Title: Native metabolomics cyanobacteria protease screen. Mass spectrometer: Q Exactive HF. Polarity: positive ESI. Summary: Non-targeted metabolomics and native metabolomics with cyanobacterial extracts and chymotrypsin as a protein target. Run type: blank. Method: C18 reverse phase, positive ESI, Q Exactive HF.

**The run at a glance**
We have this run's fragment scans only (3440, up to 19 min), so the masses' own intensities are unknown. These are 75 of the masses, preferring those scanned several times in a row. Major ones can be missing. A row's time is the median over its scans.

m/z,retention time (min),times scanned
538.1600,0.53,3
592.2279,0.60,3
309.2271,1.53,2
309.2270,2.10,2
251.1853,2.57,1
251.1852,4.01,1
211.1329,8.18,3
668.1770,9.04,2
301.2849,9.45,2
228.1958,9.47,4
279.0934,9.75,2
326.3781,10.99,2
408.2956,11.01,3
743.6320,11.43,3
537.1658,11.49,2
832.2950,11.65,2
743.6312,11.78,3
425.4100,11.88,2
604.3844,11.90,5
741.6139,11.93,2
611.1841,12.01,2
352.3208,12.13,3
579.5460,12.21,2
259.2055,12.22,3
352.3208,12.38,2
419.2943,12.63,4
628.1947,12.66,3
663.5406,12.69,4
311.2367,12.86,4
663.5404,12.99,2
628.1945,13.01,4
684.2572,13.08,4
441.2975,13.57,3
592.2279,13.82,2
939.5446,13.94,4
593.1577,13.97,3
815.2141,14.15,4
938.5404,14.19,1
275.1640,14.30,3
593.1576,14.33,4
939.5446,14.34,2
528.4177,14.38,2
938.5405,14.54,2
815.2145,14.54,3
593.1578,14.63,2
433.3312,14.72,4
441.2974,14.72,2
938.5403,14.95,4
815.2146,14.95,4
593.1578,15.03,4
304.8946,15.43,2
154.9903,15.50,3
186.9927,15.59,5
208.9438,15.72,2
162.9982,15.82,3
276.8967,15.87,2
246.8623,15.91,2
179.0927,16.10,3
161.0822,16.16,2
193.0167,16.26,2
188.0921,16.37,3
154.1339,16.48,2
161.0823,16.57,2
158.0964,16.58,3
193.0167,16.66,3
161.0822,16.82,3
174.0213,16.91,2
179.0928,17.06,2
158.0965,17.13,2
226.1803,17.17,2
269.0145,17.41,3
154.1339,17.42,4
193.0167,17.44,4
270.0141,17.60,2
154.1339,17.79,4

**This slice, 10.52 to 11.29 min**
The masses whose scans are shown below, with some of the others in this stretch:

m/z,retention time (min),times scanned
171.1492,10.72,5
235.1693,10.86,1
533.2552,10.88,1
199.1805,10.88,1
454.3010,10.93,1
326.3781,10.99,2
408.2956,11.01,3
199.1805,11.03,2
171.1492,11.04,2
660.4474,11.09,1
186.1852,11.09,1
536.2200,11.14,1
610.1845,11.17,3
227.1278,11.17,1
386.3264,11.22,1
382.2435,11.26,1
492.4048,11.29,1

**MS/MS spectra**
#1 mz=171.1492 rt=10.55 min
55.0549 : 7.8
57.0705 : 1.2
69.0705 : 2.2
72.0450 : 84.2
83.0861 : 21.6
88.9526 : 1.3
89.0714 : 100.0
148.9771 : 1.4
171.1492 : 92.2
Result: Likely formula C9H18N2O ([M+H]+, ion C9H19N2O+). (p = 0.91).
Possible structures for C9H18N2O [M+H]+ (probability):
- 3-Cyclohexyl-1,1-dimethylurea, CN(C)C(=O)NC1CCCCC1 (0.28)
- something else (0.72)
Peaks:
- 55.0549 = C4H7+ loss of C5H12N2O
- 72.0450 = C3H6NO+ loss of C6H13N
- 83.0861 = C6H11+ loss of C3H8N2O
- 89.0714 = C3H9N2O+ loss of C6H10
- 171.1492 = precursor

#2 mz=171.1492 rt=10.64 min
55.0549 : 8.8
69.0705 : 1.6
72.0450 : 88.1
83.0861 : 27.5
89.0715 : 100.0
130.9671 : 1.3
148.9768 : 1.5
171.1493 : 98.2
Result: Likely formula C9H18N2O ([M+H]+, ion C9H19N2O+). (p = 0.91).
Possible structures for C9H18N2O [M+H]+ (probability):
- 3-Cyclohexyl-1,1-dimethylurea, CN(C)C(=O)NC1CCCCC1 (0.28)
- something else (0.72)
Peaks:
- 55.0549 = C4H7+ loss of C5H12N2O
- 72.0450 = C3H6NO+ loss of C6H13N
- 83.0861 = C6H11+ loss of C3H8N2O
- 89.0715 = C3H9N2O+ loss of C6H10
- 171.1493 = precursor

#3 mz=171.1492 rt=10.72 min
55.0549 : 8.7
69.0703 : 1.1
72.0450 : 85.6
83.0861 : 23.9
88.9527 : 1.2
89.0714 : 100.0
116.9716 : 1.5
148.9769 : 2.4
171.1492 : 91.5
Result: Likely formula C9H18N2O ([M+H]+, ion C9H19N2O+). (p = 0.91).
Possible structures for C9H18N2O [M+H]+ (probability):
- 3-Cyclohexyl-1,1-dimethylurea, CN(C)C(=O)NC1CCCCC1 (0.28)
- something else (0.72)
Peaks:
- 55.0549 = C4H7+ loss of C5H12N2O
- 72.0450 = C3H6NO+ loss of C6H13N
- 83.0861 = C6H11+ loss of C3H8N2O
- 89.0714 = C3H9N2O+ loss of C6H10
- 171.1492 = precursor

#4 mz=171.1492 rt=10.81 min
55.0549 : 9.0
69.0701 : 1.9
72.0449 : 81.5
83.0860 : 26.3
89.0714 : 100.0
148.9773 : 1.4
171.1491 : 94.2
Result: Likely formula C9H18N2O ([M+H]+, ion C9H19N2O+). (p = 0.91).
Possible structures for C9H18N2O [M+H]+ (probability):
- 3-Cyclohexyl-1,1-dimethylurea, CN(C)C(=O)NC1CCCCC1 (0.28)
- something else (0.72)
Peaks:
- 55.0549 = C4H7+ loss of C5H12N2O
- 72.0449 = C3H6NO+ loss of C6H13N
- 83.0860 = C6H11+ loss of C3H8N2O
- 89.0714 = C3H9N2O+ loss of C6H10
- 171.1491 = precursor

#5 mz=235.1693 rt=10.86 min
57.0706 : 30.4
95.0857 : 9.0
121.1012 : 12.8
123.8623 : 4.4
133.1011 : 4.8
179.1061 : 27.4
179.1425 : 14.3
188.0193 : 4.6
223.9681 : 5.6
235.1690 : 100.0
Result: Likely formula C15H22O2 ([M+H]+, ion C15H23O2+). This scan alone may not settle the call. (p = 0.82).
Possible structures for C15H22O2 [M+H]+ (probability):
- 3,5-Ditert-butyl-4-hydroxybenzaldehyde, CC(C)(C)c1cc(C=O)cc(C(C)(C)C)c1O (0.40)
- something else (0.60)
Peaks:
- 57.0706 = C4H9+ loss of C11H14O2
- 95.0857 = C7H11+ loss of C8H12O2
- 121.1012 = C9H13+ loss of C6H10O2
- 133.1011 = C10H13+ loss of C5H10O2
- 235.1690 = precursor

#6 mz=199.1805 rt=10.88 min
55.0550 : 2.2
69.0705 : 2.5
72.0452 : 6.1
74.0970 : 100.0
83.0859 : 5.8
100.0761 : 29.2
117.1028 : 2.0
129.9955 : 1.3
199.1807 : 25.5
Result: Likely formula C11H22N2O ([M+H]+, ion C11H23N2O+). (p = 0.96). Likely class: Organic carbonic acids and derivatives.
Possible structures for C11H22N2O [M+H]+ (probability):
- 3-cyclohexyl-1,1-diethylurea, CCN(CC)C(=O)NC1CCCCC1 (0.20)
- something else (0.80)
Peaks:
- 72.0452 = C3H6NO+ loss of C8H17N
- 74.0970 = C4H12N+ loss of C7H11NO
- 83.0859 = C6H11+ loss of C5H12N2O
- 100.0761 = C5H10NO+ loss of C6H13N
- 199.1807 = precursor

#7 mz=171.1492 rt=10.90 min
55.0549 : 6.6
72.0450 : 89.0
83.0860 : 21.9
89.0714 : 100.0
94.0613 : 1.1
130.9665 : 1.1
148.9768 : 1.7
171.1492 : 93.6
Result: Likely formula C9H18N2O ([M+H]+, ion C9H19N2O+). (p = 0.91).
Possible structures for C9H18N2O [M+H]+ (probability):
- 3-Cyclohexyl-1,1-dimethylurea, CN(C)C(=O)NC1CCCCC1 (0.28)
- something else (0.72)
Peaks:
- 55.0549 = C4H7+ loss of C5H12N2O
- 72.0450 = C3H6NO+ loss of C6H13N
- 83.0860 = C6H11+ loss of C3H8N2O
- 89.0714 = C3H9N2O+ loss of C6H10
- 171.1492 = precursor

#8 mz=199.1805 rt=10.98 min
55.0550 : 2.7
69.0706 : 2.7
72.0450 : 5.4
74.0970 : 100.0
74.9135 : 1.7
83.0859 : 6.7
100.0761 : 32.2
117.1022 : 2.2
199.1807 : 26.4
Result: Likely formula C11H22N2O ([M+H]+, ion C11H23N2O+). (p = 0.96). Likely class: Organic carbonic acids and derivatives.
Possible structures for C11H22N2O [M+H]+ (probability):
- 3-cyclohexyl-1,1-diethylurea, CCN(CC)C(=O)NC1CCCCC1 (0.20)
- something else (0.80)
Peaks:
- 72.0450 = C3H6NO+ loss of C8H17N
- 74.0970 = C4H12N+ loss of C7H11NO
- 83.0859 = C6H11+ loss of C5H12N2O
- 100.0761 = C5H10NO+ loss of C6H13N
- 199.1807 = precursor

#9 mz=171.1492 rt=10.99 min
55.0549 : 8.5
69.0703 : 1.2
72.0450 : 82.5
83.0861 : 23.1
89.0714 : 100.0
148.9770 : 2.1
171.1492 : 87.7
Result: Likely formula C9H18N2O ([M+H]+, ion C9H19N2O+). (p = 0.91).
Possible structures for C9H18N2O [M+H]+ (probability):
- 3-Cyclohexyl-1,1-dimethylurea, CN(C)C(=O)NC1CCCCC1 (0.28)
- something else (0.72)
Peaks:
- 55.0549 = C4H7+ loss of C5H12N2O
- 72.0450 = C3H6NO+ loss of C6H13N
- 83.0861 = C6H11+ loss of C3H8N2O
- 89.0714 = C3H9N2O+ loss of C6H10
- 171.1492 = precursor

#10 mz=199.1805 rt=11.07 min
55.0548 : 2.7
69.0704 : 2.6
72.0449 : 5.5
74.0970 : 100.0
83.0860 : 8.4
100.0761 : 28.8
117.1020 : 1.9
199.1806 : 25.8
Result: Likely formula C11H22N2O ([M+H]+, ion C11H23N2O+). (p = 0.96). Likely class: Organic carbonic acids and derivatives.
Possible structures for C11H22N2O [M+H]+ (probability):
- 3-cyclohexyl-1,1-diethylurea, CCN(CC)C(=O)NC1CCCCC1 (0.20)
- something else (0.80)
Peaks:
- 72.0449 = C3H6NO+ loss of C8H17N
- 74.0970 = C4H12N+ loss of C7H11NO
- 83.0860 = C6H11+ loss of C5H12N2O
- 100.0761 = C5H10NO+ loss of C6H13N
- 199.1806 = precursor

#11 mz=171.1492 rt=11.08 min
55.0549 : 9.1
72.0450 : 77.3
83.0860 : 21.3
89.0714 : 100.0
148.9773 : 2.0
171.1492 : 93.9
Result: Likely formula C9H18N2O ([M+H]+, ion C9H19N2O+). (p = 0.91).
Possible structures for C9H18N2O [M+H]+ (probability):
- 3-Cyclohexyl-1,1-dimethylurea, CN(C)C(=O)NC1CCCCC1 (0.28)
- something else (0.72)
Peaks:
- 55.0549 = C4H7+ loss of C5H12N2O
- 72.0450 = C3H6NO+ loss of C6H13N
- 83.0860 = C6H11+ loss of C3H8N2O
- 89.0714 = C3H9N2O+ loss of C6H10
- 171.1492 = precursor

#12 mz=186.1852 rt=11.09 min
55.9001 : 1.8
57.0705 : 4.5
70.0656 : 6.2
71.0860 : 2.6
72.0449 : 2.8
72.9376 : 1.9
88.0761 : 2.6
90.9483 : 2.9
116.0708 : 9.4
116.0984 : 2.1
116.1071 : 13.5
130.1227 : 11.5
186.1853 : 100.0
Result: Likely formula C11H23NO ([M+H]+, ion C11H24NO+). (p = 0.93).
Peaks:
- 57.0705 = C4H9+ loss of C7H15NO
- 70.0656 = C4H8N+ loss of C7H16O
- 71.0860 = C5H11+ loss of C6H13NO
- 72.0449 = C3H6NO+ loss of C8H18
- 88.0761 = C4H10NO+ loss of C7H14
- 116.1071 = C6H14NO+ loss of C5H10
- 130.1227 = C7H16NO+ loss of C4H8
- 186.1853 = precursor

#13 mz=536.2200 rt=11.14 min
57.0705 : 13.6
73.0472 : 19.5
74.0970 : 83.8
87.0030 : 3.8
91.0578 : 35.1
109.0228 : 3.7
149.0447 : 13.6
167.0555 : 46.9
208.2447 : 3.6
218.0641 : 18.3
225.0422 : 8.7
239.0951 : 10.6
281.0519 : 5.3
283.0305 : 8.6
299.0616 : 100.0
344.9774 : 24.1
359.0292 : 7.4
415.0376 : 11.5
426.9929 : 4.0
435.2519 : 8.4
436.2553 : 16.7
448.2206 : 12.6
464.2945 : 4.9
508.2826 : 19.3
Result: Reads as siloxane background ion. (p = 0.95)

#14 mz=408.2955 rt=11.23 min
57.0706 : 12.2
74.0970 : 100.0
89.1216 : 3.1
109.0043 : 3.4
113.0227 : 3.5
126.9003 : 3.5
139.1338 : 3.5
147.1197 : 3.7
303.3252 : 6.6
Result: Low-mass fragments fit 74.0970 C4H12N+, 57.0706 C4H9+. Candidate ion formulas, none certain: C20H42NO7+, score 0.64. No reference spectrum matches.

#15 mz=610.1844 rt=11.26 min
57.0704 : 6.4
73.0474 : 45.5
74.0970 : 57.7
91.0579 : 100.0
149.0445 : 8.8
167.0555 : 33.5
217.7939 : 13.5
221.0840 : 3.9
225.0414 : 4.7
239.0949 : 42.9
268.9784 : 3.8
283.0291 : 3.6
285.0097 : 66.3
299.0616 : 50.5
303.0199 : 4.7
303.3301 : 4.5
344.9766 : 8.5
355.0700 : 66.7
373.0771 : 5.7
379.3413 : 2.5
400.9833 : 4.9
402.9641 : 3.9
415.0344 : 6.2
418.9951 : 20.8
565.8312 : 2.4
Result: Reads as siloxane background ion. (p = 0.95)

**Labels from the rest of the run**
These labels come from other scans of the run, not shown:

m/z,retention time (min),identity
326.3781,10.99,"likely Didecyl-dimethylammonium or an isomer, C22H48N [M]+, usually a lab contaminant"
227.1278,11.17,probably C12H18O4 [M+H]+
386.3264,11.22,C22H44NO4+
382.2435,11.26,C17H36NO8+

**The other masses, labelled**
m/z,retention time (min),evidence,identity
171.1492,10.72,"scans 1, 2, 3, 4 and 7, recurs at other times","probably C9H18N2O [M+H]+ (perhaps background, or a peak's tail)"
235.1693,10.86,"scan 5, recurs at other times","probably C15H22O2 [M+H]+ (perhaps background, or a peak's tail)"
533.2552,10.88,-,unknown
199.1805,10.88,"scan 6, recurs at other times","probably C11H22N2O [M+H]+ (perhaps background, or a peak's tail)"
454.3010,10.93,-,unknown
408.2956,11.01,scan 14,unknown
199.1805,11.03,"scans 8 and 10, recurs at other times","probably C11H22N2O [M+H]+ (perhaps background, or a peak's tail)"
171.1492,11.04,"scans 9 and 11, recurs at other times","probably C9H18N2O [M+H]+ (perhaps background, or a peak's tail)"
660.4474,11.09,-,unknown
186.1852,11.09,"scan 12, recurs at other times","probably C11H23NO [M+H]+ (perhaps background, or a peak's tail)"
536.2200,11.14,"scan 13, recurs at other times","probably a siloxane background ion (perhaps background, or a peak's tail)"
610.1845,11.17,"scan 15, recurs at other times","probably a siloxane background ion (perhaps background, or a peak's tail)"
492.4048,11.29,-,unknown